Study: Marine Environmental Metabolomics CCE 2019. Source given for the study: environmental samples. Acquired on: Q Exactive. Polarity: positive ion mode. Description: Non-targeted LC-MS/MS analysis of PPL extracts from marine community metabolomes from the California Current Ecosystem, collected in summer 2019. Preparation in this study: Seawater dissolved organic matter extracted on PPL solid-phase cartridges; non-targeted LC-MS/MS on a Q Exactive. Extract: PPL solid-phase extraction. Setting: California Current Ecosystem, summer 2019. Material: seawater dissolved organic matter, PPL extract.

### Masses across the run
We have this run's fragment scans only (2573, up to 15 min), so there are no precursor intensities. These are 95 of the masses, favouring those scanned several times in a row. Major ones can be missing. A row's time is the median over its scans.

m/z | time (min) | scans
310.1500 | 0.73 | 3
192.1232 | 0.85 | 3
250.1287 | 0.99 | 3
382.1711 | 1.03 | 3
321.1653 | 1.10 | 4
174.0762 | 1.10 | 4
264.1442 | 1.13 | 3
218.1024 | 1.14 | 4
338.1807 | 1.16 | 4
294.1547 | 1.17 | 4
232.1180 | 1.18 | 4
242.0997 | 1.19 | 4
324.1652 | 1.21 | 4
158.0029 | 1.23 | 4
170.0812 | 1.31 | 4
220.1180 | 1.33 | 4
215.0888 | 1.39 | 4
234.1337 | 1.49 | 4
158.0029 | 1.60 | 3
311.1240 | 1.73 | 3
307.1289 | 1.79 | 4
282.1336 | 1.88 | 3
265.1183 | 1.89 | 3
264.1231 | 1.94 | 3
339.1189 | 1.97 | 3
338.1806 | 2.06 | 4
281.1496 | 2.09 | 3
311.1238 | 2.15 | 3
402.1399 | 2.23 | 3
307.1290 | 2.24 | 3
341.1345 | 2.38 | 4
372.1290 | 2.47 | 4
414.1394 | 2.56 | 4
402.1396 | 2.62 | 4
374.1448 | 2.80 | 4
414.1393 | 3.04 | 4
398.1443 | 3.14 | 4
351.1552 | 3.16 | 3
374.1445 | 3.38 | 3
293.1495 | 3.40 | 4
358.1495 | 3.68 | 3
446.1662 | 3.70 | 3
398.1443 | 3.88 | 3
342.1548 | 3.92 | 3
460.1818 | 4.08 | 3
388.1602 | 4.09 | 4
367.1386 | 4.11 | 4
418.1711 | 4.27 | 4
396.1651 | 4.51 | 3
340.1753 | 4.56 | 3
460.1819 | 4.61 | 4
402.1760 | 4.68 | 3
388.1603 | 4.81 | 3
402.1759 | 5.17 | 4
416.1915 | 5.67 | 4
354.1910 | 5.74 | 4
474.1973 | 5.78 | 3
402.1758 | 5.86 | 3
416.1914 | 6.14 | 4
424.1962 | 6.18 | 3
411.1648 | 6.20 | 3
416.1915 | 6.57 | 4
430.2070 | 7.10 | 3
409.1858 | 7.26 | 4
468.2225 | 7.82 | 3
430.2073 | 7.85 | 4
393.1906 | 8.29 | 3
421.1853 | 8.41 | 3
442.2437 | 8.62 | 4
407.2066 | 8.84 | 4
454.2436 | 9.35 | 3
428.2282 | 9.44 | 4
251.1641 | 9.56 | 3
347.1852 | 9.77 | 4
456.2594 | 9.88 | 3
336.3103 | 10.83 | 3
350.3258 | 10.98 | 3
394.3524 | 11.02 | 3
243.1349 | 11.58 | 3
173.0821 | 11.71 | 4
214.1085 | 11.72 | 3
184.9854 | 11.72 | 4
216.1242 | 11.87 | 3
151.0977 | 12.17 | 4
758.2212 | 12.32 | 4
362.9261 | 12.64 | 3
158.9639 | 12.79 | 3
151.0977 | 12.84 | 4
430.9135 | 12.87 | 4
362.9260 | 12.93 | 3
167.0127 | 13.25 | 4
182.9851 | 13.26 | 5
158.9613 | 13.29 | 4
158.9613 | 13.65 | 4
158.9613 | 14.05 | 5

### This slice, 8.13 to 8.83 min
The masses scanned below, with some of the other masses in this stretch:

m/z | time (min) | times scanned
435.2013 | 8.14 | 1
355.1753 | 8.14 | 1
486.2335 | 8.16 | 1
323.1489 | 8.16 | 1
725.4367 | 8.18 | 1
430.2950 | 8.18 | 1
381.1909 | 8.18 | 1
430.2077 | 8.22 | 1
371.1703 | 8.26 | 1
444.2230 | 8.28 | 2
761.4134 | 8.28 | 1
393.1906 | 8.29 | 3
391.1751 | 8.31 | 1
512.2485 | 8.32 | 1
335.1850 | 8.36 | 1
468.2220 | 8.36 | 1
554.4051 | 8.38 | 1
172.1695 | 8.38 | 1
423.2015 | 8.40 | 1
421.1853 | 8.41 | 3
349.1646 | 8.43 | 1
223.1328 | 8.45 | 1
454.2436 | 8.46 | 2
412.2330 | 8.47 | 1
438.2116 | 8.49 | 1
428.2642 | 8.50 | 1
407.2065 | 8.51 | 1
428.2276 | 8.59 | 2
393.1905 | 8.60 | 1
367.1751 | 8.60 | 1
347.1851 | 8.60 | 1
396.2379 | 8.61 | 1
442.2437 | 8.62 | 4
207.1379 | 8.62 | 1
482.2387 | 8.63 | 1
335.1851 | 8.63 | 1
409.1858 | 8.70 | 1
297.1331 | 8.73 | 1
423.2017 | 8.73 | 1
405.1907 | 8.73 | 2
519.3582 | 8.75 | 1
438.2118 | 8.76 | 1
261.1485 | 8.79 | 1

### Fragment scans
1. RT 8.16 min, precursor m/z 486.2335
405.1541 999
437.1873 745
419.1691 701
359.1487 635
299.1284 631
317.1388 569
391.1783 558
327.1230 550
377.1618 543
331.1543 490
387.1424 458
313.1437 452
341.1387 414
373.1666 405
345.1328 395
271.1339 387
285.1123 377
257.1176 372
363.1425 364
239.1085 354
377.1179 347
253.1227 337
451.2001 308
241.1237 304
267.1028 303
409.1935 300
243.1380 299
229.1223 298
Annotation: Composition C23H36NO10+; not identified further.

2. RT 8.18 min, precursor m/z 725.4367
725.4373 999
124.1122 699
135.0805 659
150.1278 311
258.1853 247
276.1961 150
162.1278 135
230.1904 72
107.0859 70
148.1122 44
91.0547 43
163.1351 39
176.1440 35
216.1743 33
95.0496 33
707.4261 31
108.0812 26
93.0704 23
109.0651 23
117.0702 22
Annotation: Fragments with one fitting formula: 162.1278 C11H16N+, 150.1278 C10H16N+, 148.1122 C10H14N+, 124.1122 C8H14N+, 107.0859 C8H11+, 91.0547 C7H7+. Tentative formulas, best first: C41H61N2O9+ 0.44.

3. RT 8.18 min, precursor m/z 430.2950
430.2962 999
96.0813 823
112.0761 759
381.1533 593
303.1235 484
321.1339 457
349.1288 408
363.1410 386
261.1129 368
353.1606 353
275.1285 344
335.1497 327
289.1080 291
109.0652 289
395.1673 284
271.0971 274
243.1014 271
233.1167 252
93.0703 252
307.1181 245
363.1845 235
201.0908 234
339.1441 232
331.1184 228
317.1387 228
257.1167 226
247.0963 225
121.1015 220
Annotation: Composition C26H40NO4+; not identified further. This scan alone may not settle the call. Estimated probability 0.96.
Annotated peaks: 430.2962 C26H40NO4+ precursor; 275.1285 C16H19O4+; 261.1129 C15H17O4+; 247.0963 C14H15O4+; 243.1014 C15H15O3+; 201.0908 C13H13O2+; 121.1015 C9H13+; 112.0761 C6H10NO+; 109.0652 C7H9O+; 96.0813 C6H10N+; 93.0703 C7H9+

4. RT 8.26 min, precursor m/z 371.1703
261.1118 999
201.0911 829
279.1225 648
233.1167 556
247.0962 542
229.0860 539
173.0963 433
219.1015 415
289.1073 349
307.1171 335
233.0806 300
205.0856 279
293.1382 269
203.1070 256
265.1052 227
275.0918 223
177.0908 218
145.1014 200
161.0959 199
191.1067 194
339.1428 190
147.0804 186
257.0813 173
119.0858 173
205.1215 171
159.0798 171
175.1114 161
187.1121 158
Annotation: Tentative composition C18H27O8+. Estimated probability 0.80.
Annotated peaks: 307.1171 C16H19O6+; 293.1382 C16H21O5+; 289.1073 C16H17O5+; 279.1225 C15H19O5+; 275.0918 C15H15O5+; 261.1118 C15H17O4+; 257.0813 C15H13O4+; 219.1015 C13H15O3+; 205.0856 C12H13O3+; 203.1070 C13H15O2+; 201.0911 C13H13O2+; 191.1067 C12H15O2+; 187.1121 C13H15O+; 177.0908 C11H13O2+; 175.1114 C12H15O+; 161.0959 C11H13O+; 147.0804 C10H11O+; 145.1014 C11H13+; 119.0858 C9H11+

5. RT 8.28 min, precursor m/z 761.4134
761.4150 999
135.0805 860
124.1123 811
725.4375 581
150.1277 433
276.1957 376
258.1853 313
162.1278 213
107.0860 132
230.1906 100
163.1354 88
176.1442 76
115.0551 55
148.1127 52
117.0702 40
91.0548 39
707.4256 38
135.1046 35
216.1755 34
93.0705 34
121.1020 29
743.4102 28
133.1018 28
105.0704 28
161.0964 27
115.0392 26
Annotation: Mass differences fit HCl to 725.4375. Fragments with one fitting formula: 162.1278 C11H16N+, 150.1277 C10H16N+, 148.1127 C10H14N+, 124.1123 C8H14N+, 115.0551 C9H7+, 107.0860 C8H11+.

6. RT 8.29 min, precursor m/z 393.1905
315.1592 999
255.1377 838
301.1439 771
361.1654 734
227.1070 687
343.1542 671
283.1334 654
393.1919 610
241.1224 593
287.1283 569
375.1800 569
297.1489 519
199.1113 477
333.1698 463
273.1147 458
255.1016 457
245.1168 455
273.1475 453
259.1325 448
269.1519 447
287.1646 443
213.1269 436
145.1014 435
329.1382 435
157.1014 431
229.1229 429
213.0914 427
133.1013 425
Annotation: Likely formula C21H28O7 ([M+H]+, ion C21H29O7+). Estimated probability 0.88.
Annotated peaks: 393.1919 C21H29O7+ precursor; 375.1800 C21H27O6+; 361.1654 C20H25O6+; 343.1542 C20H23O5+; 333.1698 C19H25O5+; 329.1382 C19H21O5+; 315.1592 C19H23O4+; 301.1439 C18H21O4+; 297.1489 C19H21O3+; 287.1646 C18H23O3+; 287.1283 C17H19O4+; 283.1334 C18H19O3+; 259.1325 C16H19O3+; 255.1377 C17H19O2+; 245.1168 C15H17O3+; 241.1224 C16H17O2+; 229.1229 C15H17O2+; 227.1070 C15H15O2+; 213.0914 C14H13O2+; 199.1113 C14H15O+; 157.1014 C12H13+; 145.1014 C11H13+; 133.1013 C10H13+

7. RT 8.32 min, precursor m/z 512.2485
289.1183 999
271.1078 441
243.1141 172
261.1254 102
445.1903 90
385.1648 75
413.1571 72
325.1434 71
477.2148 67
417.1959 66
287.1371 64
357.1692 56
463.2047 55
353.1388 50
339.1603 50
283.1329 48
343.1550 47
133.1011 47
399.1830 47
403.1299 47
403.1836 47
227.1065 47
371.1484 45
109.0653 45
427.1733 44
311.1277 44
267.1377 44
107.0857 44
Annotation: Composition C25H38NO10+; not identified further. This scan alone may not settle the call.

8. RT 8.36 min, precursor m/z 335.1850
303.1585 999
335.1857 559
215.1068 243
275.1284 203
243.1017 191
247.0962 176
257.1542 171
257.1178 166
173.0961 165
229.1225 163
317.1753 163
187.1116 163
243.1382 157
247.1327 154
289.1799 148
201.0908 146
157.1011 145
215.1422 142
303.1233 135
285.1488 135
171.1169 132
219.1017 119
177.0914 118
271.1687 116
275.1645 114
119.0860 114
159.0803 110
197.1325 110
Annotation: Composition C19H27O5+; not identified further. Estimated probability 1.00.
Annotated peaks: 335.1857 C19H27O5+ precursor; 317.1753 C19H25O4+; 289.1799 C18H25O3+; 285.1488 C18H21O3+; 275.1645 C17H23O3+; 275.1284 C16H19O4+; 257.1542 C17H21O2+; 257.1178 C16H17O3+; 247.1327 C15H19O3+; 247.0962 C14H15O4+; 243.1382 C16H19O2+; 229.1225 C15H17O2+; 219.1017 C13H15O3+; 215.1068 C14H15O2+; 201.0908 C13H13O2+; 197.1325 C15H17+; 187.1116 C13H15O+; 177.0914 C11H13O2+; 171.1169 C13H15+; 159.0803 C11H11O+; 157.1011 C12H13+; 119.0860 C9H11+

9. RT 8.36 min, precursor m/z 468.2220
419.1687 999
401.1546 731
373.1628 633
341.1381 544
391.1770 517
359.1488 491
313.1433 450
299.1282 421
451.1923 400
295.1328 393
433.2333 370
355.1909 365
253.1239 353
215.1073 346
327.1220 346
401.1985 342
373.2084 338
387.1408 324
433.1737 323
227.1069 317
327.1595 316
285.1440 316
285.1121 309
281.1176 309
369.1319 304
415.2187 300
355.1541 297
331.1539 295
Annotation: Likely formula C23H30O9 ([M+NH4]+, ion C23H34NO9+).

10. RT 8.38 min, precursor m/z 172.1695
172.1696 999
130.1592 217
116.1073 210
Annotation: Likely formula C10H21NO ([M+H]+, ion C10H22NO+). Estimated probability 0.99.
Annotated peaks: 172.1696 C10H22NO+ precursor; 130.1592 C8H20N+; 116.1073 C6H14NO+
Ranked candidates for C10H21NO [M+H]+: N,N-Dibutylacetamide, CCCCN(CCCC)C(C)=O: 39%; not listed: 61%

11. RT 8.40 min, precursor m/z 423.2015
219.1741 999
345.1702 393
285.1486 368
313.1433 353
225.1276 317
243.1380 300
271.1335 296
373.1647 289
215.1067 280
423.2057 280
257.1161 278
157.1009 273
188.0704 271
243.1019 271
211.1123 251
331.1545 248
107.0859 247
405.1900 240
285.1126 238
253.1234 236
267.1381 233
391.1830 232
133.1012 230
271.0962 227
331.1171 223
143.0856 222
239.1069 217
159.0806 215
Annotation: Likely formula C22H30O8 ([M+H]+, ion C22H31O8+). Estimated probability 0.85.
Annotated peaks: 423.2057 C22H31O8+ precursor; 373.1647 C21H25O6+; 345.1702 C20H25O5+; 331.1545 C19H23O5+; 313.1433 C19H21O4+; 285.1486 C18H21O3+; 271.1335 C17H19O3+; 243.1380 C16H19O2+; 243.1019 C15H15O3+; 225.1276 C16H17O+; 219.1741 C15H23O+; 215.1067 C14H15O2+; 211.1123 C15H15O+; 159.0806 C11H11O+; 157.1009 C12H13+; 143.0856 C11H11+; 133.1012 C10H13+; 107.0859 C8H11+

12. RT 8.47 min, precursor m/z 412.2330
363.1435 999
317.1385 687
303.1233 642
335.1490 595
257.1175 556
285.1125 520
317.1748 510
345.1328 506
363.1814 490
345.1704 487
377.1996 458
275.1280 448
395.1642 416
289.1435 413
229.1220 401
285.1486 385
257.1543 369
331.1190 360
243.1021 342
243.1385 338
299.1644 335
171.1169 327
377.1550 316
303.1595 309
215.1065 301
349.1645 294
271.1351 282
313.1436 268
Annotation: Likely formula C21H30O7 ([M+NH4]+, ion C21H34NO7+).

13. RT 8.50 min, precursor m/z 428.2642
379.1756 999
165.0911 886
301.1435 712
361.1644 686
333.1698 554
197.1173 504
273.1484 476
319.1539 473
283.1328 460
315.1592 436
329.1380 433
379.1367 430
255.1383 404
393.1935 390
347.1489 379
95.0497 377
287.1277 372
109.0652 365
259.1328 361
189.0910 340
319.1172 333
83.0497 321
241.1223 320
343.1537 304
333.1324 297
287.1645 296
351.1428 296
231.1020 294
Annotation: Composition C22H38NO7+; not identified further. This scan alone may not settle the call. Some main peaks are unassigned, so the spectrum may be mixed.

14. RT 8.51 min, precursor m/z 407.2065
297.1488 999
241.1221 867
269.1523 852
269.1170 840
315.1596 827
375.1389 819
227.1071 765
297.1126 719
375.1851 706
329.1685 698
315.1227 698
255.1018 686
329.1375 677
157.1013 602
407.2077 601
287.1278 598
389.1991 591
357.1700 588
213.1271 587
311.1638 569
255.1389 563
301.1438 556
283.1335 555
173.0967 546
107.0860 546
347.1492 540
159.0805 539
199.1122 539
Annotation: Likely formula C22H30O7 ([M+H]+, ion C22H31O7+). This scan alone may not settle the call. Estimated probability 0.86.
Annotated peaks: 407.2077 C22H31O7+ precursor; 357.1700 C21H25O5+; 347.1492 C19H23O6+; 315.1596 C19H23O4+; 311.1638 C20H23O3+; 301.1438 C18H21O4+; 297.1488 C19H21O3+; 287.1278 C17H19O4+; 255.1389 C17H19O2+; 241.1221 C16H17O2+; 227.1071 C15H15O2+; 213.1271 C15H17O+; 199.1122 C14H15O+; 159.0805 C11H11O+; 157.1013 C12H13+; 107.0860 C8H11+

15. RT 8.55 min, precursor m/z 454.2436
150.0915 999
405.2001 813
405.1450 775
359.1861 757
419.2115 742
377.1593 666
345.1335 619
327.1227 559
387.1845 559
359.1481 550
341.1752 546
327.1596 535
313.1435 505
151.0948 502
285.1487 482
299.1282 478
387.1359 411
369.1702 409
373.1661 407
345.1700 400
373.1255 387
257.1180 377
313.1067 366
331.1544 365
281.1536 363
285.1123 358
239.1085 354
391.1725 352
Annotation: Composition C23H36NO8+; not identified further. Some main peaks are unassigned, so the spectrum may be mixed.

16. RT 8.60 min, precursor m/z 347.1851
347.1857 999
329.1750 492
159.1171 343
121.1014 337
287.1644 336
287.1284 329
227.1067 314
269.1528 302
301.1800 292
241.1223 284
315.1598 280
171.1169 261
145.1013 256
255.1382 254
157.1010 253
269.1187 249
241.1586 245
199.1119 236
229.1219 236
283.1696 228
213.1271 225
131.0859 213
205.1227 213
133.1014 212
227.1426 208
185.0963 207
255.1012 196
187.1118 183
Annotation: Composition C20H27O5+; not identified further. This scan alone may not settle the call. Estimated probability 0.97.
Annotated peaks: 347.1857 C20H27O5+ precursor; 329.1750 C20H25O4+; 315.1598 C19H23O4+; 301.1800 C19H25O3+; 287.1644 C18H23O3+; 287.1284 C17H19O4+; 283.1696 C19H23O2+; 269.1187 C17H17O3+; 255.1382 C17H19O2+; 241.1586 C17H21O+; 241.1223 C16H17O2+; 229.1219 C15H17O2+; 227.1067 C15H15O2+; 213.1271 C15H17O+; 205.1227 C13H17O2+; 199.1119 C14H15O+; 187.1118 C13H15O+; 185.0963 C13H13O+; 171.1169 C13H15+; 159.1171 C12H15+; 157.1010 C12H13+; 145.1013 C11H13+; 133.1014 C10H13+; 131.0859 C10H11+; 121.1014 C9H13+

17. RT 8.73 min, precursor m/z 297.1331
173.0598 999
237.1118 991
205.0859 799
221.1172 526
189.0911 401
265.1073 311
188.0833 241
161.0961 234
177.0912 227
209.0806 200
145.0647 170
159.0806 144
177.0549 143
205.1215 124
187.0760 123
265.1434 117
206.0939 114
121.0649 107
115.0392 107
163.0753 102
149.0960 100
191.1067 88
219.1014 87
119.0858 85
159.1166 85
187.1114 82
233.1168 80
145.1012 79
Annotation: Likely formula C15H20O6 ([M+H]+, ion C15H21O6+). Estimated probability 0.90.
Annotated peaks: 265.1073 C14H17O5+; 237.1118 C13H17O4+; 233.1168 C14H17O3+; 221.1172 C13H17O3+; 219.1014 C13H15O3+; 209.0806 C11H13O4+; 206.0939 C12H14O3+•; 205.0859 C12H13O3+; 191.1067 C12H15O2+; 189.0911 C12H13O2+; 188.0833 C12H12O2+•; 187.1114 C13H15O+; 187.0760 C12H11O2+; 177.0912 C11H13O2+; 177.0549 C10H9O3+; 163.0753 C10H11O2+; 161.0961 C11H13O+; 159.1166 C12H15+; 159.0806 C11H11O+; 149.0960 C10H13O+; 145.1012 C11H13+; 145.0647 C10H9O+; 121.0649 C8H9O+; 119.0858 C9H11+; 115.0392 C5H7O3+

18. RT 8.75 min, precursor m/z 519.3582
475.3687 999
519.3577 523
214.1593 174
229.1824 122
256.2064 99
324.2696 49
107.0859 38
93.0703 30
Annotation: Tentative composition C33H47N2O3+. Estimated probability 0.86.
Annotated peaks: 519.3577 C33H47N2O3+ precursor; 475.3687 C32H47N2O+; 324.2696 C23H34N+; 256.2064 C18H26N+; 229.1824 C16H23N+•; 214.1593 C15H20N+

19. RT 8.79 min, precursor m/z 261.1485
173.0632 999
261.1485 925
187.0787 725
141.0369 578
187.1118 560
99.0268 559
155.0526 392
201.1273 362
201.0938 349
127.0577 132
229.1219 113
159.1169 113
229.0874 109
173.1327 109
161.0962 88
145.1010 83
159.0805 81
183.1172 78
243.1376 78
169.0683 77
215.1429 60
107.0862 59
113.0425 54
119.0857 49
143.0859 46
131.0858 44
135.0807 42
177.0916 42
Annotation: Composition C16H21O3+; not identified further. Some main peaks are unassigned, so the spectrum may be mixed.

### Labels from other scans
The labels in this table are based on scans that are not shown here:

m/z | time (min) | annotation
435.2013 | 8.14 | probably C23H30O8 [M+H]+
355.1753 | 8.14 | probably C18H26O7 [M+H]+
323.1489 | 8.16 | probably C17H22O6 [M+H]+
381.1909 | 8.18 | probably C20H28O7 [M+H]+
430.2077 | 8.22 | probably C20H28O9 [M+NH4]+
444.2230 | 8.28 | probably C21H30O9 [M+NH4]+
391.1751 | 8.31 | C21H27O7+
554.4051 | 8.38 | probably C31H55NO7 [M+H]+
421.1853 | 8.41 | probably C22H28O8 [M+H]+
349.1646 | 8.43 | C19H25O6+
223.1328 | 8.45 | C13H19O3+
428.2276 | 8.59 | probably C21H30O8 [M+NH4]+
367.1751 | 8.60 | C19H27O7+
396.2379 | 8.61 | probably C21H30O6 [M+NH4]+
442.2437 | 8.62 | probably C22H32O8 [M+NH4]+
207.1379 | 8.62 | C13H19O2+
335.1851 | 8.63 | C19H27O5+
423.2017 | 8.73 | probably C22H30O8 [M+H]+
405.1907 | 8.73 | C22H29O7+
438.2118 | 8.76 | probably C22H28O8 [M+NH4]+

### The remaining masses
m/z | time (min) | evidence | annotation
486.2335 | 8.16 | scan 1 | probably C23H36NO10+
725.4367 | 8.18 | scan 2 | unlabelled
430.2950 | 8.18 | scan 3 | probably C26H40NO4+
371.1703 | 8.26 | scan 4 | tentatively C18H27O8+
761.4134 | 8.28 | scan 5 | unlabelled
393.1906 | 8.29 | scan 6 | probably C21H28O7 [M+H]+
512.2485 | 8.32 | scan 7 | probably C25H38NO10+
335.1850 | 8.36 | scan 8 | C19H27O5+
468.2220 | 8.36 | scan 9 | probably C23H30O9 [M+NH4]+
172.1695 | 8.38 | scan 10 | probably C10H21NO [M+H]+
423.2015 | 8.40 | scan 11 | probably C22H30O8 [M+H]+
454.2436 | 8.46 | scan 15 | probably C23H36NO8+ (the spectrum may be mixed)
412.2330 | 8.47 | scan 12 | probably C21H30O7 [M+NH4]+
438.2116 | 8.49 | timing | probably [M+NH4]+ of the molecule that gives 421.1853 (C22H28O8)
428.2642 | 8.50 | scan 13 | probably C22H38NO7+ (the spectrum may be mixed)
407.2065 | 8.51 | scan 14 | probably C22H30O7 [M+H]+
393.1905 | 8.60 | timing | probably [M+H-H2O]+ of the molecule that gives 428.2276 (C21H30O8)
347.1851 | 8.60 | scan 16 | probably C20H27O5+
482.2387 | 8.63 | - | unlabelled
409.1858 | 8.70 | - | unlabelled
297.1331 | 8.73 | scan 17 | probably C15H20O6 [M+H]+
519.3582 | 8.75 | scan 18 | tentatively C33H47N2O3+
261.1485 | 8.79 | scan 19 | probably C16H21O3+ (the spectrum may be mixed)

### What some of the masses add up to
- At 8.41 min, 2 masses probably come from one molecule, C22H28O8: 421.1853 [M+H]+ and 438.2116 [M+NH4]+.
- At 8.59 min, 2 masses probably come from one molecule, C21H30O8: 428.2276 [M+NH4]+ and 393.1905 [M+H-H2O]+.